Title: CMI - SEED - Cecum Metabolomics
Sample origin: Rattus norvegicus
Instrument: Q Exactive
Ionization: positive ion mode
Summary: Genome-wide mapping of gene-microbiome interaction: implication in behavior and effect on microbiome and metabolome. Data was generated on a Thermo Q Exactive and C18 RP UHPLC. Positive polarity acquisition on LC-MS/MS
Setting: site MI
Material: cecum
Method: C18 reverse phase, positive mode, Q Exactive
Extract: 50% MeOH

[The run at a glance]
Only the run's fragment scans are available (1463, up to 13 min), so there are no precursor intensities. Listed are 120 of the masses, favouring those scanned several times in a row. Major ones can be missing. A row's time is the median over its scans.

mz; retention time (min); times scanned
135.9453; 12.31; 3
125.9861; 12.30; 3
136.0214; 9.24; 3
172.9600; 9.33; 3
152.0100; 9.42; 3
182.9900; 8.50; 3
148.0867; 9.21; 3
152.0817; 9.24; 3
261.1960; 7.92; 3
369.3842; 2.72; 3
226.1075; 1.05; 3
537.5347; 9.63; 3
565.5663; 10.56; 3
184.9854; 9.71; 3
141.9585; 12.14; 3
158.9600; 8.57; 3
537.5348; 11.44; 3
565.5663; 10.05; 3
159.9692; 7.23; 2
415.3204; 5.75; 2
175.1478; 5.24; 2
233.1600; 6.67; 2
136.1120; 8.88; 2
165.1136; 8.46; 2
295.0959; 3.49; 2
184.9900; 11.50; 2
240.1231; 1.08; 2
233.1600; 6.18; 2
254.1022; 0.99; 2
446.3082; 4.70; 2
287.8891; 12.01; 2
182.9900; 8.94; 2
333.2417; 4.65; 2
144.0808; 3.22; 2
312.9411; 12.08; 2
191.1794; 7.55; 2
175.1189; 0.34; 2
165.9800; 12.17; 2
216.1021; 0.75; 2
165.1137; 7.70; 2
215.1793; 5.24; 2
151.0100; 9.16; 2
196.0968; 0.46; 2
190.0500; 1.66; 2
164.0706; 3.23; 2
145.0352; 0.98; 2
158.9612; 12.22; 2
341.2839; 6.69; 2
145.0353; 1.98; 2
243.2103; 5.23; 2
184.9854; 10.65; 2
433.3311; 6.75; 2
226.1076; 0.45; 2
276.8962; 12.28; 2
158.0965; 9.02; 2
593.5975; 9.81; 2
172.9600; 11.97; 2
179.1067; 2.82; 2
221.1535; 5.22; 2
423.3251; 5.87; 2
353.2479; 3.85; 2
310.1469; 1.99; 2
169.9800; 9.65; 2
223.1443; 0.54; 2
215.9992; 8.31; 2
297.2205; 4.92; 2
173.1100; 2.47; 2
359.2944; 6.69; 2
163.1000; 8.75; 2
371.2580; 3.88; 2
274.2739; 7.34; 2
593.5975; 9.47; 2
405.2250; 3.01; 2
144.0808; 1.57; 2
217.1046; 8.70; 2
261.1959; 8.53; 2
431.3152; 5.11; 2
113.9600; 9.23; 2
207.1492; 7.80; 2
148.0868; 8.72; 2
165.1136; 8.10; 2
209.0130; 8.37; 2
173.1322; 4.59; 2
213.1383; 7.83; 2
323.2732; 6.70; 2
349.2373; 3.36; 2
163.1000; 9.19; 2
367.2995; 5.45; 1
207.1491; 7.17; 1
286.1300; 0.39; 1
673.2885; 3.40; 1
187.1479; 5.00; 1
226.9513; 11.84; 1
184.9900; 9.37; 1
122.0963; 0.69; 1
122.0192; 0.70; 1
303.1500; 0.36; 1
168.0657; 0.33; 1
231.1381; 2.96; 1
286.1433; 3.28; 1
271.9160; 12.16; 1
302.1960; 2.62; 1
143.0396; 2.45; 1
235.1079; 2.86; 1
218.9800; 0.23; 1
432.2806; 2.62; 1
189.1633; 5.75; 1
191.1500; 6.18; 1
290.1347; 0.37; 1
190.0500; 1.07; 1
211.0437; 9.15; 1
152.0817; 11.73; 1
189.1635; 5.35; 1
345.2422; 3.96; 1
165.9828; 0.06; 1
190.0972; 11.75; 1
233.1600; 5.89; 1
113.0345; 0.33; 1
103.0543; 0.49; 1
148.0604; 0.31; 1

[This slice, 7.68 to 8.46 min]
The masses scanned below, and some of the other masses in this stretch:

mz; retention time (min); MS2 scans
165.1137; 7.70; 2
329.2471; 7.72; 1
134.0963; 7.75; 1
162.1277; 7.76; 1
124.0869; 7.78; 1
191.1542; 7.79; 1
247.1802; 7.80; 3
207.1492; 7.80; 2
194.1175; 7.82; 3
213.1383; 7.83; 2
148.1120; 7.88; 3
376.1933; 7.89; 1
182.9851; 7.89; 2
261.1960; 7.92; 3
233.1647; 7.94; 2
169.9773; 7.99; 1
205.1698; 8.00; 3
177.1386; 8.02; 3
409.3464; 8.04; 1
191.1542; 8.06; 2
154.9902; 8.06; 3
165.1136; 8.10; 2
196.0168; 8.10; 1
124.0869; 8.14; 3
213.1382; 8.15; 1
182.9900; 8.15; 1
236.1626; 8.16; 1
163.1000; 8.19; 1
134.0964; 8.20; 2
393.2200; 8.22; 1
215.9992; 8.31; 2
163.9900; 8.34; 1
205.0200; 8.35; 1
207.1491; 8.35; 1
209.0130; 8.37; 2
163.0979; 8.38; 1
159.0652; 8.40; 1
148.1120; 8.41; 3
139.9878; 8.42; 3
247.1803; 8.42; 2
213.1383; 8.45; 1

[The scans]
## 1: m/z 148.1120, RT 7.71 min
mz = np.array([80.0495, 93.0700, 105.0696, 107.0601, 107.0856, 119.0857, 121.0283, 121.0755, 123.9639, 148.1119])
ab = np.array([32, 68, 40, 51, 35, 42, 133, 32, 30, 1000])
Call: Best ion formula, uncertain: C10H14N+.

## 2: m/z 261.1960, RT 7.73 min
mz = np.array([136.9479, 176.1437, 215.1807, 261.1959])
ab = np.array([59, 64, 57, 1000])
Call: Best ion formula, uncertain: C16H25N2O+.

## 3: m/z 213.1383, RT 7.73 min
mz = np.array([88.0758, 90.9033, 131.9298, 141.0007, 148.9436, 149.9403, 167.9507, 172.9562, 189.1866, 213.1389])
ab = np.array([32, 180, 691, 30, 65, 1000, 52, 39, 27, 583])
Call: Reads as inorganic or metal-containing ion.

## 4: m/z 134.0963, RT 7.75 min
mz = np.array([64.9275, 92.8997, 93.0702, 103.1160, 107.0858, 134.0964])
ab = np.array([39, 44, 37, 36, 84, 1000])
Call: The ion is C9H12N+.
Assigned peaks: 93.0702 C7H9+ (C2H3N lost) | 107.0858 C8H11+ (HCN lost) | 134.0964 C9H12N+ precursor

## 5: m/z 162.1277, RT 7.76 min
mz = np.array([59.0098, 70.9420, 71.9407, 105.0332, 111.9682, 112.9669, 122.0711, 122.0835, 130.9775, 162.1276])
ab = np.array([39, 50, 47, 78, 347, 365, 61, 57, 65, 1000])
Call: Best ion formula, uncertain: C11H16N+. This ion alone may not settle the call.

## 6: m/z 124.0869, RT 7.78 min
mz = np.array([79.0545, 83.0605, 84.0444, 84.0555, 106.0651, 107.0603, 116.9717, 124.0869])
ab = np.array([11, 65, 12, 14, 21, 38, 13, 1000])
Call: The ion is C6H10N3+. Likely class: Diazines.
Assigned peaks: 83.0605 C4H7N2+ (C2H3N lost) | 84.0555 C3H6N3+ (C3H4 lost) | 107.0603 C6H7N2+ (NH3 lost) | 124.0869 C6H10N3+ precursor

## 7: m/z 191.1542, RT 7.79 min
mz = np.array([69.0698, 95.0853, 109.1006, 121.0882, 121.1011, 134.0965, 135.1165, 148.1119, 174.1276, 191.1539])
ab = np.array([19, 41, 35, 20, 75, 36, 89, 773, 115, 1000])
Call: Likely formula C12H18N2 ([M+H]+, ion C12H19N2+).
Assigned peaks: 95.0853 C7H11+ (C5H8N2 lost) | 109.1006 C8H13+ (C4H6N2 lost) | 121.1011 C9H13+ (C3H6N2 lost) | 134.0965 C9H12N+ (C3H7N lost) | 135.1165 C10H15+ (C2H4N2 lost) | 148.1119 C10H14N+ (C2H5N lost) | 174.1276 C12H16N+ (NH3 lost) | 191.1539 C12H19N2+ precursor
Chance of each structure for C12H18N2 [M+H]+: 1-(2,3-dimethylphenyl)piperazine, Cc1cccc(N2CCNCC2)c1C, p=7% | 1-(3,4-dimethylphenyl)piperazine, Cc1ccc(N2CCNCC2)cc1C, p=4% | 1-(3,5-dimethylphenyl)piperazine, Cc1cc(C)cc(N2CCNCC2)c1, p=4% | not listed, p=85%

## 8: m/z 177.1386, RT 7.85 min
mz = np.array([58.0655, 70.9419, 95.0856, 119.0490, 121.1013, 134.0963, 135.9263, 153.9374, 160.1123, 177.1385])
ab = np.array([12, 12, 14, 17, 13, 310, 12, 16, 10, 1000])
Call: Likely formula C11H16N2 ([M+H]+, ion C11H17N2+).
Assigned peaks: 95.0856 C7H11+ (C4H6N2 lost) | 121.1013 C9H13+ (C2H4N2 lost) | 134.0963 C9H12N+ (C2H5N lost) | 177.1385 C11H17N2+ precursor
Chance of each structure for C11H16N2 [M+H]+: 1-(3-Methylphenyl)piperazine, Cc1cccc(N2CCNCC2)c1, p=20% | 1-(4-methylphenyl)piperazine, Cc1ccc(N2CCNCC2)cc1, p=5% | Ortho-Methylphenylpiperazine, Cc1ccccc1N1CCNCC1, p=3% | 1-methyl-3-phenylpiperazine, CN1CCNC(c2ccccc2)C1, p=3% | not listed, p=69%

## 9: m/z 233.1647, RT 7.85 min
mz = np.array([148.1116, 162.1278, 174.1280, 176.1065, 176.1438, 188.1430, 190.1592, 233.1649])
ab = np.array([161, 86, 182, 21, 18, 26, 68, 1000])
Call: Likely formula C14H20N2O ([M+H]+, ion C14H21N2O+).
Assigned peaks: 148.1116 C10H14N+ (C4H7NO lost) | 162.1278 C11H16N+ (C3H5NO lost) | 174.1280 C12H16N+ (C2H5NO lost) | 176.1065 C11H14NO+ (C3H7N lost) | 176.1438 C12H18N+ (C2H3NO lost) | 188.1430 C13H18N+ (CH3NO lost) | 190.1592 C13H20N+ (HNCO lost) | 233.1649 C14H21N2O+ precursor

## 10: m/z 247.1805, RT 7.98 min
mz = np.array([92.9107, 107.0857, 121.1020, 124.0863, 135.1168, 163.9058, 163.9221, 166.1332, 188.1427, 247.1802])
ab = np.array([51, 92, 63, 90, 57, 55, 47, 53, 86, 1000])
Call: Best ion formula, uncertain: C15H23N2O+.
Assigned peaks: 107.0857 C8H11+ | 121.1020 C9H13+ | 135.1168 C10H15+ | 188.1427 C13H18N+ (C2H5NO lost) | 247.1802 C15H23N2O+ precursor
Chance of each structure for C15H22N2O [M+H]+: 3-(1-adamantyl)-3-cyano-N-methylpropanamide, CNC(=O)CC(C#N)C12CC3CC(CC(C3)C1)C2, p=11% | not listed, p=89%

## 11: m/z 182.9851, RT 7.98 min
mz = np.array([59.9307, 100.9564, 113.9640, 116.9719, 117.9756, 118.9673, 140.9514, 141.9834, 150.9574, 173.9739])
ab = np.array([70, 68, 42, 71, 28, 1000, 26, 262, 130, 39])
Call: Reads as inorganic or metal-containing ion.

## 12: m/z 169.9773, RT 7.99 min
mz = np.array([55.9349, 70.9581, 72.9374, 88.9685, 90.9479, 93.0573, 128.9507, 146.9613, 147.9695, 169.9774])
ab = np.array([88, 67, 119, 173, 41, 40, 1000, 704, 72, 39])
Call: Reads as inorganic or metal-containing ion.

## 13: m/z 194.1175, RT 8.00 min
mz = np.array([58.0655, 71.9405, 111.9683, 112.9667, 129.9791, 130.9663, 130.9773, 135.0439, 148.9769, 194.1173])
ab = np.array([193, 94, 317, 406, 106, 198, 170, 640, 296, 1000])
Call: Likely formula C11H16NO2 ([M]+, ion C11H16NO2+).

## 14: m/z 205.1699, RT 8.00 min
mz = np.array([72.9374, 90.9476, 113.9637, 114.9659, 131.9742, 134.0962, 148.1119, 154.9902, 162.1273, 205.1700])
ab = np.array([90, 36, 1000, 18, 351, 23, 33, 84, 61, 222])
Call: Best ion formula, uncertain: C13H21N2+. This spectrum alone may not be enough to confirm it. Some main peaks are unassigned, so the spectrum may be mixed.

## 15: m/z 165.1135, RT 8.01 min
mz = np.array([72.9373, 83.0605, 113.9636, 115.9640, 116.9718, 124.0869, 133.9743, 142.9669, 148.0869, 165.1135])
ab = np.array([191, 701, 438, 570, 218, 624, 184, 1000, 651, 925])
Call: Best ion formula, uncertain: C8H13N4+.

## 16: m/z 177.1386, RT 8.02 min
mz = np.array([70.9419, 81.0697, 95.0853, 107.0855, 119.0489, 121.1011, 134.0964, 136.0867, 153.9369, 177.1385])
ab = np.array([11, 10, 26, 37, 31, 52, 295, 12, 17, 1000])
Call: Likely formula C11H16N2 ([M+H]+, ion C11H17N2+).
Assigned peaks: 95.0853 C7H11+ (C4H6N2 lost) | 107.0855 C8H11+ (C3H6N2 lost) | 121.1011 C9H13+ (C2H4N2 lost) | 134.0964 C9H12N+ (C2H5N lost) | 177.1385 C11H17N2+ precursor
Chance of each structure for C11H16N2 [M+H]+: 1-(3-Methylphenyl)piperazine, Cc1cccc(N2CCNCC2)c1, p=20% | 1-(4-methylphenyl)piperazine, Cc1ccc(N2CCNCC2)cc1, p=5% | Ortho-Methylphenylpiperazine, Cc1ccccc1N1CCNCC1, p=3% | 1-methyl-3-phenylpiperazine, CN1CCNC(c2ccccc2)C1, p=3% | not listed, p=69%

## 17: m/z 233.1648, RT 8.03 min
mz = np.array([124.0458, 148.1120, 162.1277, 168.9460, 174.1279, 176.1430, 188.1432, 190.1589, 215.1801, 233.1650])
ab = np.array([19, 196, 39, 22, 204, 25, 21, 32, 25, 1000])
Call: Likely formula C14H20N2O ([M+H]+, ion C14H21N2O+).
Assigned peaks: 148.1120 C10H14N+ (C4H7NO lost) | 162.1277 C11H16N+ (C3H5NO lost) | 174.1279 C12H16N+ (C2H5NO lost) | 176.1430 C12H18N+ (C2H3NO lost) | 188.1432 C13H18N+ (CH3NO lost) | 190.1589 C13H20N+ (HNCO lost) | 233.1650 C14H21N2O+ precursor

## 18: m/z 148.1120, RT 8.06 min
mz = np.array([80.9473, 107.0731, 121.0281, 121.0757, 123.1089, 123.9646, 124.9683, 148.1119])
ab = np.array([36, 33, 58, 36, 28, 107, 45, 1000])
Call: The ion is C10H14N+. May be an in-source fragment.

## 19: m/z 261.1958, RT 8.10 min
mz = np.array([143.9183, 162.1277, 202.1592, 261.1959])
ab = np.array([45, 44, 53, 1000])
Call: Likely formula C16H24N2O ([M+H]+, ion C16H25N2O+).
Assigned peaks: 162.1277 C11H16N+ (C5H9NO lost) | 202.1592 C14H20N+ (C2H5NO lost) | 261.1959 C16H25N2O+ precursor
Chance of each structure for C16H24N2O [M+H]+: CC(=NO)C(C)(C)N1CCC(c2ccccc2)CC1, p=23% | CC1CC2CC3=C(CCC(=O)N3)C3(C1)NCCCC23, p=4% | not listed, p=73%

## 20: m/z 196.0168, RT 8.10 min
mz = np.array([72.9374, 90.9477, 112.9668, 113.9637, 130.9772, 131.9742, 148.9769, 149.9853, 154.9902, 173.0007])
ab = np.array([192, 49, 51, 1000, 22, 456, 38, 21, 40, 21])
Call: Reads as inorganic or metal-containing ion.

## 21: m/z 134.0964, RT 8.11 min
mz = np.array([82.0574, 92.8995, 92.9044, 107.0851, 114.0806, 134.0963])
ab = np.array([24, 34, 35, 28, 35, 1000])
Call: Best ion formula, uncertain: C9H12N+.

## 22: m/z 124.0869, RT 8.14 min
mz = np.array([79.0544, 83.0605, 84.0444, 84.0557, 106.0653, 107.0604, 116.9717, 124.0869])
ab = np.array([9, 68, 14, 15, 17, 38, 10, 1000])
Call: The ion is C6H10N3+.
Assigned peaks: 83.0605 C4H7N2+ (C2H3N lost) | 84.0557 C3H6N3+ (C3H4 lost) | 107.0604 C6H7N2+ (NH3 lost) | 124.0869 C6H10N3+ precursor

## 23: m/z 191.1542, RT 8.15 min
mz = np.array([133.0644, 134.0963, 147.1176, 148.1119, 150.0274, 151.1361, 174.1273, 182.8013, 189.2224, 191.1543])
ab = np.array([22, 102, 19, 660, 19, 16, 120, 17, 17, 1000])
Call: Likely formula C12H18N2 ([M+H]+, ion C12H19N2+).
Assigned peaks: 134.0963 C9H12N+ (C3H7N lost) | 148.1119 C10H14N+ (C2H5N lost) | 174.1273 C12H16N+ (NH3 lost) | 191.1543 C12H19N2+ precursor

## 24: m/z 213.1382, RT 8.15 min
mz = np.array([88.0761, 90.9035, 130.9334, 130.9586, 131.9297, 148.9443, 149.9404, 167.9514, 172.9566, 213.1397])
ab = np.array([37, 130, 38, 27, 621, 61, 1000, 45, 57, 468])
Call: Reads as inorganic or metal-containing ion.

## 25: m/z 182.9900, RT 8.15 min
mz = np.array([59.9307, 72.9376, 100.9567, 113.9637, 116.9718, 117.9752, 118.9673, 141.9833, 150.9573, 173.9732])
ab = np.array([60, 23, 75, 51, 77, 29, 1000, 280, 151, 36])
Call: Reads as inorganic or metal-containing ion.

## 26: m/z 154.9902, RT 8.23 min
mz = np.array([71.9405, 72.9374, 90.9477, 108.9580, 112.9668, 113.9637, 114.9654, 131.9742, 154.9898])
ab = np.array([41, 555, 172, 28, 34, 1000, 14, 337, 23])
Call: Reads as inorganic or metal-containing ion.

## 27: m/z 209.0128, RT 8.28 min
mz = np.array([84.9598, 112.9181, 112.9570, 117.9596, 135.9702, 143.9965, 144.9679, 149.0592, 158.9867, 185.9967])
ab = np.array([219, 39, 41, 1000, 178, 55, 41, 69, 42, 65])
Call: Reads as inorganic or metal-containing ion.

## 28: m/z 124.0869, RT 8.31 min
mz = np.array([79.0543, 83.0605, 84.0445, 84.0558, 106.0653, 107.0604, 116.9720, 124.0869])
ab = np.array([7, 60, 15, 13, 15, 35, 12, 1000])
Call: The ion is C6H10N3+. Likely class: Diazines.
Assigned peaks: 83.0605 C4H7N2+ (C2H3N lost) | 84.0558 C3H6N3+ (C3H4 lost) | 107.0604 C6H7N2+ (NH3 lost) | 124.0869 C6H10N3+ precursor

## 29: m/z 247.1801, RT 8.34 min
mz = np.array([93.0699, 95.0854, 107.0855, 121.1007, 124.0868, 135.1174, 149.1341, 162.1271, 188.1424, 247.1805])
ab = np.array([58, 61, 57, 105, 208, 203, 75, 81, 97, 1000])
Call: Best ion formula, uncertain: C15H23N2O+. A better scan would help confirm this.
Assigned peaks: 93.0699 C7H9+ | 95.0854 C7H11+ | 107.0855 C8H11+ | 121.1007 C9H13+ | 135.1174 C10H15+ | 162.1271 C11H16N+ (C4H7NO lost) | 188.1424 C13H18N+ (C2H5NO lost) | 247.1805 C15H23N2O+ precursor

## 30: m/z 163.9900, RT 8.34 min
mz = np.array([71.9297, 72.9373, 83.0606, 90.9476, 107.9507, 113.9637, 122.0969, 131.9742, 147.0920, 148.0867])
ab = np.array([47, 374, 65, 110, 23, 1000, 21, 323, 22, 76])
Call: Reads as inorganic or metal-containing ion.

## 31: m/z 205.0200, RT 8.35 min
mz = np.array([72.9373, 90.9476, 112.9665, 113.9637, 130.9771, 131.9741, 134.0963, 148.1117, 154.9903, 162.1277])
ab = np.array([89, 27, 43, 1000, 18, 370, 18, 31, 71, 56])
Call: Reads as inorganic or metal-containing ion.

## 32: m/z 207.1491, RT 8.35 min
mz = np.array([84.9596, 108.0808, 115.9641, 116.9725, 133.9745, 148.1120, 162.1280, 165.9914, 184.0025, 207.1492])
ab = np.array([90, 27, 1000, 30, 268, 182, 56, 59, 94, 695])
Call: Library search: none. No confident formula. Low-mass fragments fit 162.1280 C11H16N+, 148.1120 C10H14N+.

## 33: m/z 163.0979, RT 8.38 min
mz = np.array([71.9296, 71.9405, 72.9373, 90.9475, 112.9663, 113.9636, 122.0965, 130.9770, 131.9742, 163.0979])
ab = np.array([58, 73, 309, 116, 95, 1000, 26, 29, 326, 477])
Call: Best ion formula, uncertain: C8H11N4+. This spectrum alone may not be enough to confirm it. Some main peaks are unassigned, so the spectrum may be mixed.

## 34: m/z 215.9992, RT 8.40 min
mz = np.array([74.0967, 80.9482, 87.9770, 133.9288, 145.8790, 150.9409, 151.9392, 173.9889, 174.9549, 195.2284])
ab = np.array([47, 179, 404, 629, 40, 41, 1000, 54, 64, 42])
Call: Reads as inorganic or metal-containing ion.

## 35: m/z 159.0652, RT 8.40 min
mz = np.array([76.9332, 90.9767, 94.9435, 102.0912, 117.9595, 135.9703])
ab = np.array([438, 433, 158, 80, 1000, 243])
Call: Reads as inorganic or metal-containing ion.

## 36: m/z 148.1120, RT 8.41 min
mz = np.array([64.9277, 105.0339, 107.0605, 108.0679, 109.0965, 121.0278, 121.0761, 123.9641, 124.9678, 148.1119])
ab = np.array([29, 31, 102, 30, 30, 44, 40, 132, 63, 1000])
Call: Best ion formula, uncertain: C10H14N+. May be an in-source fragment.

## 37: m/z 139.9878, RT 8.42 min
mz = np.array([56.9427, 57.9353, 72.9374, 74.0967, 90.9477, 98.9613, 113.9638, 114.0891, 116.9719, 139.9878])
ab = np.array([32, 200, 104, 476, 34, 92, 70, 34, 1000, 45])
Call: Reads as inorganic or metal-containing ion. A better scan would help confirm this.

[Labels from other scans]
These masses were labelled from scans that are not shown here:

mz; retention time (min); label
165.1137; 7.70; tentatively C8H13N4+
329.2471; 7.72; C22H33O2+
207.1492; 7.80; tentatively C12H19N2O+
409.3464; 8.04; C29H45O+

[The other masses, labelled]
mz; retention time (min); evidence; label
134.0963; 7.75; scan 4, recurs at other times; C9H12N+ (perhaps background, or a peak's tail)
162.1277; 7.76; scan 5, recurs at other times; tentatively C11H16N+ (perhaps background, or a peak's tail)
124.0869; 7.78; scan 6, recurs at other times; C6H10N3+ (perhaps background, or a peak's tail)
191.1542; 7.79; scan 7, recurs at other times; probably C12H18N2 [M+H]+ (perhaps background, or a peak's tail)
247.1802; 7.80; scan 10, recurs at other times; tentatively C15H23N2O+ (perhaps background, or a peak's tail)
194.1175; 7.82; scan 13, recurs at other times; probably C11H16NO2 [M]+ (perhaps background, or a peak's tail)
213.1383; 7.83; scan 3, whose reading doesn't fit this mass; unassigned
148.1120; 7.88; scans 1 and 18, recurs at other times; tentatively C10H14N+ (perhaps background, or a peak's tail)
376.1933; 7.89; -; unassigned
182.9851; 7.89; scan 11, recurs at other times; probably an inorganic or metal-containing ion (perhaps background, or a peak's tail)
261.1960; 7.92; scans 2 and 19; probably C16H24N2O [M+H]+
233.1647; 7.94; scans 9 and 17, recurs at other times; probably C14H20N2O [M+H]+ (perhaps background, or a peak's tail)
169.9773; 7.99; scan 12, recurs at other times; probably an inorganic or metal-containing ion (perhaps background, or a peak's tail)
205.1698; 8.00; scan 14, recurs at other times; tentatively C13H21N2+ (the spectrum may be mixed) (perhaps background, or a peak's tail)
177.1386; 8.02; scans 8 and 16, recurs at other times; probably C11H16N2 [M+H]+ (perhaps background, or a peak's tail)
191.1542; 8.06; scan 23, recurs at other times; probably C12H18N2 [M+H]+ (perhaps background, or a peak's tail)
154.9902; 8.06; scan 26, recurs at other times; probably an inorganic or metal-containing ion (perhaps background, or a peak's tail)
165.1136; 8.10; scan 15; tentatively C8H13N4+
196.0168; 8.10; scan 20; probably an inorganic or metal-containing ion
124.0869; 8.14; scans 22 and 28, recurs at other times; C6H10N3+ (perhaps background, or a peak's tail)
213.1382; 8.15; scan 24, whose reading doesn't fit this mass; unassigned
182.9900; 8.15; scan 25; probably an inorganic or metal-containing ion
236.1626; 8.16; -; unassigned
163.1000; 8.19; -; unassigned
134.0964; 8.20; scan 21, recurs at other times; tentatively C9H12N+ (perhaps background, or a peak's tail)
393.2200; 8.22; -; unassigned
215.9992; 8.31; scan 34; probably an inorganic or metal-containing ion
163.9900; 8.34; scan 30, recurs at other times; probably an inorganic or metal-containing ion (perhaps background, or a peak's tail)
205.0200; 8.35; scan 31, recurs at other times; probably an inorganic or metal-containing ion (perhaps background, or a peak's tail)
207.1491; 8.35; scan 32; unassigned
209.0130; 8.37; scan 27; probably an inorganic or metal-containing ion
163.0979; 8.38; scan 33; tentatively C8H11N4+ (the spectrum may be mixed)
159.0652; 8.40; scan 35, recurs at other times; probably an inorganic or metal-containing ion (perhaps background, or a peak's tail)
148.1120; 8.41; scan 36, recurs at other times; tentatively C10H14N+ (perhaps background, or a peak's tail)
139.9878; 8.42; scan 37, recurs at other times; probably an inorganic or metal-containing ion (perhaps background, or a peak's tail)
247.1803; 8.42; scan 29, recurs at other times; tentatively C15H23N2O+ (perhaps background, or a peak's tail)
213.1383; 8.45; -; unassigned